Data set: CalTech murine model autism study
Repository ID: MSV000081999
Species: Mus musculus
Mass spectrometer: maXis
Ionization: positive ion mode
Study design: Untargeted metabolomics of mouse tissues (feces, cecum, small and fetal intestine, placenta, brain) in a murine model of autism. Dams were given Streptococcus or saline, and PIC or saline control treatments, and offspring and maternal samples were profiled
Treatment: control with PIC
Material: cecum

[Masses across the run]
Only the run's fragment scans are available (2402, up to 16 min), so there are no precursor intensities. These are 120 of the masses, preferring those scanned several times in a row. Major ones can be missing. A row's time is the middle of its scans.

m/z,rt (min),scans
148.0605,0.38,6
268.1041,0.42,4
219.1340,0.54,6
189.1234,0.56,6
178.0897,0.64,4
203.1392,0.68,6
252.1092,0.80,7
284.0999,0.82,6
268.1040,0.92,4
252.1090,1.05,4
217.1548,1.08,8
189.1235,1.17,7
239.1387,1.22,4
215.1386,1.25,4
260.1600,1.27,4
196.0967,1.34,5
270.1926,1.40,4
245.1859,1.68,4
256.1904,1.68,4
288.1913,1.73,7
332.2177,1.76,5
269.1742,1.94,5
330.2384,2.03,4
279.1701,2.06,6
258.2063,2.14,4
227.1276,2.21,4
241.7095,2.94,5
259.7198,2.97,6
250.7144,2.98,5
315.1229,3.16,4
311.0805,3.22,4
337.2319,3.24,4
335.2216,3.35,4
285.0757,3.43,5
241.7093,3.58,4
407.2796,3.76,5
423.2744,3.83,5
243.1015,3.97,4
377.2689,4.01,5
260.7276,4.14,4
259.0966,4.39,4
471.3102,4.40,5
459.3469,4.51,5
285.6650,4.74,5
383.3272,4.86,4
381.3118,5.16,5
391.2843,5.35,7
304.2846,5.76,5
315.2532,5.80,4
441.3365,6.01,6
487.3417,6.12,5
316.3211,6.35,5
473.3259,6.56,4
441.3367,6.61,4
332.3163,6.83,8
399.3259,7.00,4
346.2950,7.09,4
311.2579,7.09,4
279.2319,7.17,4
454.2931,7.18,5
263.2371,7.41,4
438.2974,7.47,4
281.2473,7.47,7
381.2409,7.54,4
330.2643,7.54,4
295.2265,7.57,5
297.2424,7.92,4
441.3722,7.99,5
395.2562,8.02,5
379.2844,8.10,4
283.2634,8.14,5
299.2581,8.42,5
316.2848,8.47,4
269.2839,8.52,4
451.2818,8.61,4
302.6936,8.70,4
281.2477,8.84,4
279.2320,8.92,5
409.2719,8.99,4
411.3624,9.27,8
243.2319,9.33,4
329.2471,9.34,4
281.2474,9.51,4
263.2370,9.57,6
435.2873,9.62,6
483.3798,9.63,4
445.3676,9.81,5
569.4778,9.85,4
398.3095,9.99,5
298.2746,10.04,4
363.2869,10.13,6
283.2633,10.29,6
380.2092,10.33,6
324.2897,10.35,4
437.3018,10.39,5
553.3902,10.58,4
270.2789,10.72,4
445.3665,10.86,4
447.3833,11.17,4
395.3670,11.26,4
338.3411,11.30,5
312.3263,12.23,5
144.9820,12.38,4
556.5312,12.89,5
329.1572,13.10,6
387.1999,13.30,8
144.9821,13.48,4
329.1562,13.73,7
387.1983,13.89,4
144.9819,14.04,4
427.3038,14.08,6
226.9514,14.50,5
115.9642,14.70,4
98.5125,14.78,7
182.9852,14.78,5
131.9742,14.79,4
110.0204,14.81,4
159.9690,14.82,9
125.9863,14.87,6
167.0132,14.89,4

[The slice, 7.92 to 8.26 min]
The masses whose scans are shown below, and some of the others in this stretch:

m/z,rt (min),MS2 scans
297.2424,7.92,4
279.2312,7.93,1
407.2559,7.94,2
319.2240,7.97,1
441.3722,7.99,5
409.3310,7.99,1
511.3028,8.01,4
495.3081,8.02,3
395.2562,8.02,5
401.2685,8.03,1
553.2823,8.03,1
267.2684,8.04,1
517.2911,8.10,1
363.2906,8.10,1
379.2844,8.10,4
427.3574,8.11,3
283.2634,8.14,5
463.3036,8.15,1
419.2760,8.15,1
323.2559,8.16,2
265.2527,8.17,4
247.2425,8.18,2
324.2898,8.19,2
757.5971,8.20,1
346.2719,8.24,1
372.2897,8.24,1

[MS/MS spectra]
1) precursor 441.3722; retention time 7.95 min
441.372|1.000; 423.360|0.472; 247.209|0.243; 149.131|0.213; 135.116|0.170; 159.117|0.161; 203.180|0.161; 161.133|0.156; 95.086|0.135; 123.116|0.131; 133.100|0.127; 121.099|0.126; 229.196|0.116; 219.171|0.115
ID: Ion formula C30H49O2+; adduct and structure open. Class: Prenol lipids.
Peak assignments: 95.086: C7H11+ | 123.116: C9H15+ | 133.100: C10H13+ | 135.116: C10H15+ | 159.117: C12H15+ | 161.133: C12H17+ | 203.180: C15H23+ | 229.196: C17H25+ | 423.360: C30H47O+ loss of H2O | 441.372: precursor

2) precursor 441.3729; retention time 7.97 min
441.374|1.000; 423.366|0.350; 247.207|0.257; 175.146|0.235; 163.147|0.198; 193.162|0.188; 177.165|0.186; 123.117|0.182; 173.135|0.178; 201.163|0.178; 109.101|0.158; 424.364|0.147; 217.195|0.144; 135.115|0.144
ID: Ion formula C30H49O2+; adduct and structure open.
Candidates for C30H48O2 [M+H]+, with the chance of each: Canophyllal, CC1C(=O)CCC2C1(C)CCC1C2(C)CCC2(C)C3CC(C)(C)CCC3(C=O)CCC12C (0.07) | Soyaspongenol C, CC1(C)C=CC2(C)CCC3(C)C(=CCC4C5(C)CCC(O)C(C)(CO)C5CCC43C)C2C1 (0.05) | something else (0.88)
Peak assignments: 109.101: C8H13+ | 123.117: C9H15+ | 135.115: C10H15+ | 163.147: C12H19+ | 177.165: C13H21+ | 201.163: C15H21+ | 217.195: C16H25+ | 247.207: C17H27O+ | 441.374: precursor

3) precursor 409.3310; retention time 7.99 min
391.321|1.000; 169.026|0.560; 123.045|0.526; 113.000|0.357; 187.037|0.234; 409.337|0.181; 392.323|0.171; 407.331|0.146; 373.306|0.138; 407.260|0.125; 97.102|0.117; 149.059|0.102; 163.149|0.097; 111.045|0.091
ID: Ion C25H45O4+, likely [M+H]+ of C25H44O4; structure open.
Peak assignments: 97.102: C7H13+ | 111.045: C6H7O2+ | 123.045: C7H7O2+ | 149.059: C9H9O2+ | 163.149: C12H19+ | 391.321: C25H43O3+ loss of H2O

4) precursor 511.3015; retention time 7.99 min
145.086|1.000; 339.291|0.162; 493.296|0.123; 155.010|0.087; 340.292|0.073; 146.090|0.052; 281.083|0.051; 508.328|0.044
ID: Tentative composition C24H48O9P+.
Peak assignments: 145.086: C7H13O3+ | 155.010: C3H8O5P+ | 339.291: C21H39O3+ | 493.296: C24H46O8P+ loss of H2O

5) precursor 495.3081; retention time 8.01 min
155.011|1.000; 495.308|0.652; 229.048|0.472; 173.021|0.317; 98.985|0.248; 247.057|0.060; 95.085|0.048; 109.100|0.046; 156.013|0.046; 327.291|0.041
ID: Ion C24H48O8P+, likely [M+H]+ of C24H47O8P; structure open.
Peak assignments: 95.085: C7H11+ | 98.985: H4O4P+ | 109.100: C8H13+ | 155.011: C3H8O5P+ | 173.021: C3H10O6P+ | 247.057: C6H16O8P+ | 327.291: C20H39O3+ | 495.308: precursor

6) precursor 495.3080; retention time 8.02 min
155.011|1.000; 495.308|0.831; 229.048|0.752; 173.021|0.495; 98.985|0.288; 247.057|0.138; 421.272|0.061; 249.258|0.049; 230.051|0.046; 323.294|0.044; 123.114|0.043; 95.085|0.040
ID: Probably LPG O-18:2, C24H47O8P, as [M+H]+.
Peak assignments: 95.085: C7H11+ | 98.985: H4O4P+ | 155.011: C3H8O5P+ | 173.021: C3H10O6P+ | 247.057: C6H16O8P+ | 249.258: C18H33+ | 323.294: C21H39O2+ | 421.272: C21H42O6P+ loss of C3H6O2 | 495.308: precursor

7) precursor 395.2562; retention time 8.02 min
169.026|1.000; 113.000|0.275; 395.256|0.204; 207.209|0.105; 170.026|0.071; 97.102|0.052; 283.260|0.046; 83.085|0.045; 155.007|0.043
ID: Fragments with one fitting formula: 97.102 C7H13+. Formula candidates: C19H40O6P+, score 0.45. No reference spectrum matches.

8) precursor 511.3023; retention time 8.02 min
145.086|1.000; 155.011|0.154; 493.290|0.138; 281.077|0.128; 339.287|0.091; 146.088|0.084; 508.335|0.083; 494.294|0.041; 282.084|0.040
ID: Tentative composition C24H48O9P+.
Peak assignments: 145.086: C7H13O3+ | 155.011: C3H8O5P+ | 281.077: C10H18O7P+ | 339.287: C21H39O3+ | 493.290: C24H46O8P+ loss of H2O

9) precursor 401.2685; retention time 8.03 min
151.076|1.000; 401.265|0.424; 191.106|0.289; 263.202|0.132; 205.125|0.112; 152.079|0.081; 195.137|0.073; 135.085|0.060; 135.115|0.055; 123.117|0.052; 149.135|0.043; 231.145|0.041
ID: [M+H]+ of C25H36O4; best candidate, uncertain: 11'-carboxy-gamma-tocotrienol, CC(=CCCC1(C)CCc2cc(O)c(C)c(C)c2O1)CCC=C(C)CCC(=O)O.
Candidates for C25H36O4 [M+H]+, with the chance of each: 11'-carboxy-gamma-tocotrienol, CC(=CCCC1(C)CCc2cc(O)c(C)c(C)c2O1)CCC=C(C)CCC(=O)O (0.53) | something else (0.47)
Peak assignments: 123.117: C9H15+ | 151.076: C9H11O2+ | 191.106: C12H15O2+ | 195.137: C12H19O2+ | 263.202: C17H27O2+ | 401.265: precursor

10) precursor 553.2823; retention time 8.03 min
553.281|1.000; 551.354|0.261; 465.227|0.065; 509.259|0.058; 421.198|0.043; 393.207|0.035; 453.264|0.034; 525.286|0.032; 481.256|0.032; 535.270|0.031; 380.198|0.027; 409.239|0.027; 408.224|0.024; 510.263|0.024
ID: Precursor loses H2O to 535.270, CO to 525.286. No confident formula. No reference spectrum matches.

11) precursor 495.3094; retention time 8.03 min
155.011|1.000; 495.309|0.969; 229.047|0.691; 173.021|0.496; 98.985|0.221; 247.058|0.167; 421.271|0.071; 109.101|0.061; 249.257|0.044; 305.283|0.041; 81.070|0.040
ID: Probably LPG O-18:2, C24H47O8P, as [M+H]+.
Peak assignments: 81.070: C6H9+ | 98.985: H4O4P+ | 109.101: C8H13+ | 155.011: C3H8O5P+ | 173.021: C3H10O6P+ | 229.047: C6H14O7P+ | 247.058: C6H16O8P+ | 249.257: C18H33+ | 305.283: C21H37O+ | 421.271: C21H42O6P+ loss of C3H6O2 | 495.309: precursor

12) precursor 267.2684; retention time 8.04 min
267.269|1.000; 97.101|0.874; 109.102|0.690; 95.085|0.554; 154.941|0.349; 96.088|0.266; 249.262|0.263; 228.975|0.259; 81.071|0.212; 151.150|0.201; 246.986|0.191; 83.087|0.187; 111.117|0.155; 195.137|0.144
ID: Ion formula C18H35O+; adduct and structure open.

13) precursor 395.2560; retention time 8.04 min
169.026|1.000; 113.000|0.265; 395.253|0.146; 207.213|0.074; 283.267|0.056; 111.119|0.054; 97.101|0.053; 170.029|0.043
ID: Fragments with one fitting formula: 97.101 C7H13+. Formula candidates: C19H40O6P+, score 0.49. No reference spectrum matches.

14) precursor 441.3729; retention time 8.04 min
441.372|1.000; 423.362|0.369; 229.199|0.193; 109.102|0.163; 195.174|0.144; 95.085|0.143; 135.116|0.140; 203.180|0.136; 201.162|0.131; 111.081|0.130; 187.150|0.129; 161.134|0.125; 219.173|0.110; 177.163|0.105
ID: Ion formula C30H49O2+; adduct and structure open.
Peak assignments: 95.085: C7H11+ | 109.102: C8H13+ | 111.081: C7H11O+ | 135.116: C10H15+ | 177.163: C13H21+ | 195.174: C13H23O+ | 201.162: C15H21+ | 203.180: C15H23+ | 219.173: C15H23O+ | 423.362: C30H47O+ loss of H2O | 441.372: precursor

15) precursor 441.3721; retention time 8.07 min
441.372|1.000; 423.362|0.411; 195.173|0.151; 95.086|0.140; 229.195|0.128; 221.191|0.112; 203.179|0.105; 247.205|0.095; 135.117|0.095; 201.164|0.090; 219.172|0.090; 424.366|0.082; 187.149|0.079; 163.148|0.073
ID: Ion C30H49O2+, likely [M+H]+ of C30H48O2; structure open.
Candidates for C30H48O2 [M+H]+, with the chance of each: Soyaspongenol C, CC1(C)C=CC2(C)CCC3(C)C(=CCC4C5(C)CCC(O)C(C)(CO)C5CCC43C)C2C1 (0.46) | Karounidiol, CC1(CO)CCC2(C)CCC3(C)C4=CCC5C(C)(CCC(O)C5(C)C)C4=CCC3(C)C2C1 (0.15) | CC1(CO)CCC2(C)CCC3(C)C(=C2C1)C=CC1C2(C)CCC(O)C(C)(C)C2CCC13C (0.03) | something else (0.36)
Peak assignments: 95.086: C7H11+ | 135.117: C10H15+ | 163.148: C12H19+ | 187.149: C14H19+ | 195.173: C13H23O+ | 201.164: C15H21+ | 203.179: C15H23+ | 219.172: C15H23O+ | 221.191: C15H25O+ | 229.195: C17H25+ | 247.205: C17H27O+ | 423.362: C30H47O+ loss of H2O | 441.372: precursor

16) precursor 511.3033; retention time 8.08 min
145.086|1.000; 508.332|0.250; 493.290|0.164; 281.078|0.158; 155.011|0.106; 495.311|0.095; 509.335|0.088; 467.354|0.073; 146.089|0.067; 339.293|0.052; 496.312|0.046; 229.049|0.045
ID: Tentative composition C24H48O9P+.
Peak assignments: 145.086: C7H13O3+ | 155.011: C3H8O5P+ | 281.078: C10H18O7P+ | 493.290: C24H46O8P+ loss of H2O

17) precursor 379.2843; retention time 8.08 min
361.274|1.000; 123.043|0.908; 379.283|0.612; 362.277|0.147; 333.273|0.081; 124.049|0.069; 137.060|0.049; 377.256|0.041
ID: Ion formula C23H39O4+; adduct and structure open.
Peak assignments: 123.043: C7H7O2+ | 137.060: C8H9O2+ | 361.274: C23H37O3+ loss of H2O | 379.283: precursor

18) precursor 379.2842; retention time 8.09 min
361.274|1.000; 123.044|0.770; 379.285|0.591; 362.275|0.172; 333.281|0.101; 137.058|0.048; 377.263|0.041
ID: Ion C23H39O4+, likely [M+H]+ of C23H38O4; structure open.
Candidates for C23H38O4 [M+H]+, with the chance of each: 17-(3,5-dihydroxyphenyl)heptadecanoic acid, O=C(O)CCCCCCCCCCCCCCCCc1cc(O)cc(O)c1 (in silico) (0.10) | something else (0.90)
Peak assignments: 123.044: C7H7O2+ | 333.281: C22H37O2+ loss of CH2O2 | 361.274: C23H37O3+ loss of H2O | 379.285: precursor

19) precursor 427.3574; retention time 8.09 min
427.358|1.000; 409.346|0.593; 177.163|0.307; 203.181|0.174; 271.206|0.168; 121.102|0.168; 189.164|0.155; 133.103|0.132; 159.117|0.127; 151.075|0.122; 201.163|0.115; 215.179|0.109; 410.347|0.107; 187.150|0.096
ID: Ion formula C29H47O2+; adduct and structure open.
Peak assignments: 121.102: C9H13+ | 151.075: C9H11O2+ | 159.117: C12H15+ | 177.163: C13H21+ | 189.164: C14H21+ | 201.163: C15H21+ | 203.181: C15H23+ | 215.179: C16H23+ | 271.206: C19H27O+ | 409.346: C29H45O+ loss of H2O | 427.358: precursor

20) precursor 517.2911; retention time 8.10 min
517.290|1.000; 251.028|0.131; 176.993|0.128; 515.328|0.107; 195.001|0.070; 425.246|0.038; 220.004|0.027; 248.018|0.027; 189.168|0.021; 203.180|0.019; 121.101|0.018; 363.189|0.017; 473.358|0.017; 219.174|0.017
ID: Comes out with scan 6, and the two masses fit one molecule, C24H47O8P, as [M+H]+ there and [M+Na]+ here. The ion is then C24H47NaO8P+.

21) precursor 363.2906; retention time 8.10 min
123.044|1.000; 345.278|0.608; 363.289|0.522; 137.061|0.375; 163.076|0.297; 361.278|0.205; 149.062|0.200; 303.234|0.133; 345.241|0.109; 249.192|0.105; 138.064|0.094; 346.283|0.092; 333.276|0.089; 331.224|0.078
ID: Tentative composition C23H39O3+.
Candidates for C23H38O3 [M+H]+, with the chance of each: 2-[(Z,2R)-2-hydroxyheptadec-8-enyl]benzene-1,4-diol, CCCCCCCCC=CCCCCCC(O)Cc1cc(O)ccc1O (0.05) | Hansfordiol E, CC(O)CCCCCCC=CCCCCCCCc1cc(O)cc(O)c1 (0.04) | 5-[(Z,11S)-11-hydroxyheptadec-8-enyl]benzene-1,3-diol, CCCCCCC(O)CC=CCCCCCCCc1cc(O)cc(O)c1 (0.04) | something else (0.87)
Peak assignments: 123.044: C7H7O2+ | 137.061: C8H9O2+ | 163.076: C10H11O2+ | 303.234: C20H31O2+ loss of C3H8O | 345.278: C23H37O2+ loss of H2O | 363.289: precursor

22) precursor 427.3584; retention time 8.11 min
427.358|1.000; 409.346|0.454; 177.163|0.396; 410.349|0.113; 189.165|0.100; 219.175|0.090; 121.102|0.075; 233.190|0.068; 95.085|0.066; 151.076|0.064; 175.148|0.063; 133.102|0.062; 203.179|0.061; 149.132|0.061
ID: Ion formula C29H47O2+; adduct and structure open.
Peak assignments: 95.085: C7H11+ | 121.102: C9H13+ | 133.102: C10H13+ | 149.132: C11H17+ | 151.076: C9H11O2+ | 175.148: C13H19+ | 177.163: C13H21+ | 189.165: C14H21+ | 203.179: C15H23+ | 219.175: C15H23O+ | 233.190: C16H25O+ | 409.346: C29H45O+ loss of H2O | 427.358: precursor

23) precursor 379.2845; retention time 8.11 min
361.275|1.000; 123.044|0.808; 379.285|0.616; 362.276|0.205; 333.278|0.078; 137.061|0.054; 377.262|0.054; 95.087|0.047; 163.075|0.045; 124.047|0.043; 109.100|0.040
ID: Ion formula C23H39O4+; adduct and structure open.
Peak assignments: 109.100: C8H13+ | 123.044: C7H7O2+ | 137.061: C8H9O2+ | 163.075: C10H11O2+ | 333.278: C22H37O2+ loss of CH2O2 | 361.275: C23H37O3+ loss of H2O | 379.285: precursor

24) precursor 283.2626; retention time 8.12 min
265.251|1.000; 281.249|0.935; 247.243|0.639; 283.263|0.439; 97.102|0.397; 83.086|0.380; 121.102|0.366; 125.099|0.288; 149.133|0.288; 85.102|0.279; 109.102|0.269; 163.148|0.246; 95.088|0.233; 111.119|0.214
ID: Ion formula C18H35O2+; adduct and structure open.
Peak assignments: 83.086: C6H11+ | 85.102: C6H13+ | 97.102: C7H13+ | 109.102: C8H13+ | 121.102: C9H13+ | 149.133: C11H17+ | 247.243: C18H31+ loss of 2 H2O | 265.251: C18H33O+ loss of H2O | 283.263: precursor

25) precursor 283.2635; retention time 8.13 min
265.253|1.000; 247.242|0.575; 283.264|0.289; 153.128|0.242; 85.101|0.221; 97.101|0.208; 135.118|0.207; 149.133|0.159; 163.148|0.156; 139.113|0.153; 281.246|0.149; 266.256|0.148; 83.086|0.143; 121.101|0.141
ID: Ion formula C18H35O2+; adduct and structure open. May be an in-source fragment.
Peak assignments: 83.086: C6H11+ | 85.101: C6H13+ | 97.101: C7H13+ | 121.101: C9H13+ | 135.118: C10H15+ | 139.113: C9H15O+ | 149.133: C11H17+ | 153.128: C10H17O+ | 247.242: C18H31+ loss of 2 H2O | 265.253: C18H33O+ loss of H2O | 283.264: precursor

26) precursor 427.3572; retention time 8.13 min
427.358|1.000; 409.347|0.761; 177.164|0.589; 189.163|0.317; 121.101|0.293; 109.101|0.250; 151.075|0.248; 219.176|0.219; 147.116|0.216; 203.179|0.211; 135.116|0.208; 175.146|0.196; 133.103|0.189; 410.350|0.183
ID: Ion formula C29H47O2+; adduct and structure open.
Peak assignments: 109.101: C8H13+ | 121.101: C9H13+ | 135.116: C10H15+ | 147.116: C11H15+ | 151.075: C9H11O2+ | 177.164: C13H21+ | 189.163: C14H21+ | 203.179: C15H23+ | 219.176: C15H23O+ | 409.347: C29H45O+ loss of H2O | 427.358: precursor

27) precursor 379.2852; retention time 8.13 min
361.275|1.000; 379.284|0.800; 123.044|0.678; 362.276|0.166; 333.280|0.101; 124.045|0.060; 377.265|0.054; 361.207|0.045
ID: Ion C23H39O4+, likely [M+H]+ of C23H38O4; structure open.
Candidates for C23H38O4 [M+H]+, with the chance of each: 17-(3,5-dihydroxyphenyl)heptadecanoic acid, O=C(O)CCCCCCCCCCCCCCCCc1cc(O)cc(O)c1 (in silico) (0.10) | something else (0.90)
Peak assignments: 123.044: C7H7O2+ | 333.280: C22H37O2+ loss of CH2O2 | 361.275: C23H37O3+ loss of H2O | 379.284: precursor

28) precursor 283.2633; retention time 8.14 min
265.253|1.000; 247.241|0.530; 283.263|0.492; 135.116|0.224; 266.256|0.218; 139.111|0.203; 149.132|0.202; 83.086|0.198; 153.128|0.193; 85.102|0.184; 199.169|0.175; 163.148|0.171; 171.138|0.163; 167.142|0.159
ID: Ion formula C18H35O2+; adduct and structure open.
Peak assignments: 83.086: C6H11+ | 85.102: C6H13+ | 135.116: C10H15+ | 139.111: C9H15O+ | 149.132: C11H17+ | 153.128: C10H17O+ | 167.142: C11H19O+ | 171.138: C10H19O2+ | 199.169: C12H23O2+ loss of C6H12 | 247.241: C18H31+ loss of 2 H2O | 265.253: C18H33O+ loss of H2O | 283.263: precursor

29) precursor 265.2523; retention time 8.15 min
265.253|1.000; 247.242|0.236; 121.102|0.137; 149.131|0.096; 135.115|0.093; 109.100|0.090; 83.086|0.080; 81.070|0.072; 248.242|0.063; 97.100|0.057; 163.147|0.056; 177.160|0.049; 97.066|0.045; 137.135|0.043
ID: Probably FA 18:1, C18H34O2, as [M+H-H2O]+.
Peak assignments: 81.070: C6H9+ | 83.086: C6H11+ | 121.102: C9H13+ | 163.147: C12H19+ | 247.242: C18H31+ loss of H2O | 265.253: precursor

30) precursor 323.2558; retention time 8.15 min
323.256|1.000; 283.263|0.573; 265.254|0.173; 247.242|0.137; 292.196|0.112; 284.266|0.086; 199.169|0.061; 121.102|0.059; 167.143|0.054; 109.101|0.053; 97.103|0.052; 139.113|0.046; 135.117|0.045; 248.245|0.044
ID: Tentative composition C18H36NaO3+.
Peak assignments: 109.101: C8H13+ | 121.102: C9H13+ | 135.117: C10H15+ | 167.143: C11H19O+ | 199.169: C12H23O2+ | 247.242: C18H31+ | 265.254: C18H33O+ | 283.263: C18H35O2+ loss of HNaO | 323.256: precursor

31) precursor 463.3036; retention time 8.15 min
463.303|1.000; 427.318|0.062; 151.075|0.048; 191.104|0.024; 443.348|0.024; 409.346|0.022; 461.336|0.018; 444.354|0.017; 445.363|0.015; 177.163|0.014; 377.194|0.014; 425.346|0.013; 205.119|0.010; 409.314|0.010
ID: No confident formula. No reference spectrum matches.

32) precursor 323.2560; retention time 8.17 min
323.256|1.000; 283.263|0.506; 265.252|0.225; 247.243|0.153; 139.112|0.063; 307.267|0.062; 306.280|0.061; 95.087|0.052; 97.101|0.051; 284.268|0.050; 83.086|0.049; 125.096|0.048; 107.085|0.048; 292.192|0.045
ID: Tentative composition C18H36NaO3+.
Peak assignments: 83.086: C6H11+ | 97.101: C7H13+ | 107.085: C8H11+ | 125.096: C8H13O+ | 139.112: C9H15O+ | 247.243: C18H31+ | 283.263: C18H35O2+ loss of HNaO | 323.256: precursor

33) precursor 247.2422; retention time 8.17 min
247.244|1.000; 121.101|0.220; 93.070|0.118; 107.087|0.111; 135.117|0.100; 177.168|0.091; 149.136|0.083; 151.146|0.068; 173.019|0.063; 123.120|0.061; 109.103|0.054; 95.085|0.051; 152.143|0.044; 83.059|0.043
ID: Comes out with scan 29, and together they fit one molecule, C18H34O2, as [M+H-H2O]+ there and [M+H-2H2O]+ here. So this ion is probably C18H31+.

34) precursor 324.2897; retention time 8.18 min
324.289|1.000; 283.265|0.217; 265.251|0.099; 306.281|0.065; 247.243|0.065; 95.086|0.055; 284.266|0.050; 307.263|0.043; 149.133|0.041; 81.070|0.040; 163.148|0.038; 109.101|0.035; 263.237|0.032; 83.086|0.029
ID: Ion formula C20H38NO2+; adduct and structure open.
Peak assignments: 81.070: C6H9+ | 83.086: C6H11+ | 95.086: C7H11+ | 109.101: C8H13+ | 149.133: C11H17+ | 163.148: C12H19+ | 247.243: C18H31+ loss of C2H7NO2 | 263.237: C18H31O+ loss of C2H7NO | 265.251: C18H33O+ loss of C2H5NO | 283.265: C18H35O2+ loss of C2H3N | 306.281: C20H36NO+ loss of H2O | 307.263: C20H35O2+ loss of NH3 | 324.289: precursor

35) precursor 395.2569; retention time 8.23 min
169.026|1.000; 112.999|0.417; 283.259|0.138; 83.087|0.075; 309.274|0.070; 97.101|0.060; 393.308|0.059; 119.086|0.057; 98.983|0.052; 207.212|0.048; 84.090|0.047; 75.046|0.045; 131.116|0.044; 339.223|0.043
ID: Fragments with one fitting formula: 119.086 C9H11+, 97.101 C7H13+. Formula candidates: C19H40O6P+, score 0.36. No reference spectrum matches.

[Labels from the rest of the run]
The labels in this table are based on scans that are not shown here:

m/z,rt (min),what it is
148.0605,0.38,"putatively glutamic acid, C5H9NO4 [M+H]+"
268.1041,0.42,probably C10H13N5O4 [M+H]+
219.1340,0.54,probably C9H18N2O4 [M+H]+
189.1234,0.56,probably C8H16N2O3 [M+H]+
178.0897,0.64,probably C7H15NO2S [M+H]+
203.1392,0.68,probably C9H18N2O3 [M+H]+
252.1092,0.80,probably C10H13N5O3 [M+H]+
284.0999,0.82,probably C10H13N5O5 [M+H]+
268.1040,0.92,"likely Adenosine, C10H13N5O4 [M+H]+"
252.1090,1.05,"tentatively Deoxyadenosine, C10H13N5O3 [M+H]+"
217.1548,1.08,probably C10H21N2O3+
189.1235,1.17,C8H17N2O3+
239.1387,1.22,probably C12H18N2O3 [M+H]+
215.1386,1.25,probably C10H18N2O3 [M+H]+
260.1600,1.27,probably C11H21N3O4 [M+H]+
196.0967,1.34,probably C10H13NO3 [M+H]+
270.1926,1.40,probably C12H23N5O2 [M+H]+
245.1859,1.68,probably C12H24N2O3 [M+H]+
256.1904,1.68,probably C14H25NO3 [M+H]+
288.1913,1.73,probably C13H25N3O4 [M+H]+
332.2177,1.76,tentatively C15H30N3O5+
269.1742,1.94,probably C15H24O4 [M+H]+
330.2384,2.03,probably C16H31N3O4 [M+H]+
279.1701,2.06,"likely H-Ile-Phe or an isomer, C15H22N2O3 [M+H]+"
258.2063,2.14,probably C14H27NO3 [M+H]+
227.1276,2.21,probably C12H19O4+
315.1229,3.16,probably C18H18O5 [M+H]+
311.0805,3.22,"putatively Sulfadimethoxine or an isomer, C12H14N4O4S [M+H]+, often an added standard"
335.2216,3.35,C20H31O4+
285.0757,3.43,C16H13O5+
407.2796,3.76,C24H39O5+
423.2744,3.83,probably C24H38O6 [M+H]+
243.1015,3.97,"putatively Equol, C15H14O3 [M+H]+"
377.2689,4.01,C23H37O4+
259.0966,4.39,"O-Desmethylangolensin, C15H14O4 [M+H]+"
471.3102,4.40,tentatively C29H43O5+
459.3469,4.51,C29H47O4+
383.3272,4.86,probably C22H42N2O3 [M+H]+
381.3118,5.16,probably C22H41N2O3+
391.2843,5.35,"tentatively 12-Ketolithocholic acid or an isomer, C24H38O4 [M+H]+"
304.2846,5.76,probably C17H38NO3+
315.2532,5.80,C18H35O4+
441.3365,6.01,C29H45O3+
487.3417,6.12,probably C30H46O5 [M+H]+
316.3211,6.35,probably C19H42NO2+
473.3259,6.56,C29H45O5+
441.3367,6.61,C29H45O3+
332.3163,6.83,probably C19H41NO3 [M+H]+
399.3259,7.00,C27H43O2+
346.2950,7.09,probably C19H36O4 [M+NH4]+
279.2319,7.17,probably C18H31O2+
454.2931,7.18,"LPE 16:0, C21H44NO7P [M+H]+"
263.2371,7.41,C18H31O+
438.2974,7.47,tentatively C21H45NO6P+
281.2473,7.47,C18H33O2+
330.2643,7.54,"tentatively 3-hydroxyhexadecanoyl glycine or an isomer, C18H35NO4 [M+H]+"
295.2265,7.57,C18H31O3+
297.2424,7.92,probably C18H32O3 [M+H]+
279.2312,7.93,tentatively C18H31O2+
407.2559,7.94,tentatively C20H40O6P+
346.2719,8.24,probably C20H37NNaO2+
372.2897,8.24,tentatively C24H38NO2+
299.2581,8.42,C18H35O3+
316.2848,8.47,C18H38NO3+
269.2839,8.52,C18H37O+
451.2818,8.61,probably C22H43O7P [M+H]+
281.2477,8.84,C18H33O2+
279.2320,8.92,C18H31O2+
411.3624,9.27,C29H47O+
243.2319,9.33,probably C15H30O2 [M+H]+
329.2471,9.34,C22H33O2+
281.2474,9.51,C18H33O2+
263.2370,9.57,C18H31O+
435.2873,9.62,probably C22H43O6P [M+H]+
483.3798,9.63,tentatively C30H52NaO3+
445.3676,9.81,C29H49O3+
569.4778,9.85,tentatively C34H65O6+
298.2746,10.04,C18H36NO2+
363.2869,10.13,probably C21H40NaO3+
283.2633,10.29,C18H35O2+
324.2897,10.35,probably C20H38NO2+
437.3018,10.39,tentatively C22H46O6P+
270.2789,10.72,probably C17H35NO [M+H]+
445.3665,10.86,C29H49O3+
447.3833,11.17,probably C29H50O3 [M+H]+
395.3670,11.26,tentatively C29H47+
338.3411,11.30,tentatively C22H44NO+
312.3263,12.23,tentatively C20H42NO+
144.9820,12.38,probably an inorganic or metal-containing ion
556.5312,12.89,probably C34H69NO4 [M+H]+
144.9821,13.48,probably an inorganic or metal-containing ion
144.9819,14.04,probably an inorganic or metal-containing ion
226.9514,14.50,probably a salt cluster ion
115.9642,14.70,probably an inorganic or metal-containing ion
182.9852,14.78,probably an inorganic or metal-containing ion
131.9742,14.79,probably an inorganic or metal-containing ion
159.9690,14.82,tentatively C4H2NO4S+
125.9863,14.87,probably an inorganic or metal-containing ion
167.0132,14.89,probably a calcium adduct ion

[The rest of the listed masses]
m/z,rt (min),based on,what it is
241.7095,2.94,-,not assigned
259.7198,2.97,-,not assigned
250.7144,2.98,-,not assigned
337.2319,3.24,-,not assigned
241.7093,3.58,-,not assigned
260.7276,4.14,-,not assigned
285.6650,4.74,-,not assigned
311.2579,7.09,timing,probably [M+H-H2O]+ of the molecule that gives 346.2950 (C19H36O4)
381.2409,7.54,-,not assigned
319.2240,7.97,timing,probably [M+Na]+ of the molecule that gives 297.2424 (C18H32O3)
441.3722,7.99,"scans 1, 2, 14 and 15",probably C30H48O2 [M+H]+
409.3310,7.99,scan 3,probably C25H44O4 [M+H]+
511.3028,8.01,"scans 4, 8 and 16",tentatively C24H48O9P+
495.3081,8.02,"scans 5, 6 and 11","likely LPG O-18:2, C24H47O8P [M+H]+"
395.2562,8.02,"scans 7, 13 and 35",not assigned
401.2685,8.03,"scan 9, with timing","tentatively 11'-carboxy-gamma-tocotrienol, C25H36O4 [M+H]+, though it may just be [M+Na]+ of the molecule that gives 379.2844 (C23H38O4)"
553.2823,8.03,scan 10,not assigned
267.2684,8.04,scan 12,probably C18H35O+
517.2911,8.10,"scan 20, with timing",probably [M+Na]+ of the molecule that gives 495.3081 (likely LPG O-18:2)
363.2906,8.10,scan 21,tentatively C23H39O3+
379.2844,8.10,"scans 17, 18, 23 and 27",probably C23H38O4 [M+H]+
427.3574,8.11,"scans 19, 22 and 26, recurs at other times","C29H47O2+ (perhaps background, or a peak's tail)"
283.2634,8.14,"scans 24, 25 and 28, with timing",probably [M+H]+ of the molecule that gives 265.2527 (likely FA 18:1)
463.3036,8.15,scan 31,not assigned
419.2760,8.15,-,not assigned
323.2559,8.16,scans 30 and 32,tentatively C18H36NaO3+
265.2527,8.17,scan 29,"likely FA 18:1, C18H34O2 [M+H-H2O]+"
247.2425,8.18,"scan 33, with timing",probably [M+H-2H2O]+ of the molecule that gives 265.2527 (likely FA 18:1)
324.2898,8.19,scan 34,C20H38NO2+
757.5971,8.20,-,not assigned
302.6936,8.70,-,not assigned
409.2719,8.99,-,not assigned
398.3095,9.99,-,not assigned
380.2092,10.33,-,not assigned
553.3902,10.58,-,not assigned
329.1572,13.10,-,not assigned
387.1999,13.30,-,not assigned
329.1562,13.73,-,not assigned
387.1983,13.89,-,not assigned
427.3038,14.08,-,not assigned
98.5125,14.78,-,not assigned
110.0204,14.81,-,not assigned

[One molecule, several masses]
- At 7.09 min, 2 masses probably come from one molecule, C19H36O4: 346.2950 [M+NH4]+ and 311.2579 [M+H-H2O]+.
- At 7.92 min, 2 masses probably come from one molecule, C18H32O3: 297.2424 [M+H]+ and 319.2240 [M+Na]+.
- At 8.02 min, 2 masses probably come from one molecule, likely LPG O-18:2 (C24H47O8P): 495.3081 [M+H]+ and 517.2911 [M+Na]+.
- At 8.17 min, 3 masses probably come from one molecule, likely FA 18:1 (C18H34O2): 265.2527 [M+H-H2O]+, 283.2634 [M+H]+ and 247.2425 [M+H-2H2O]+.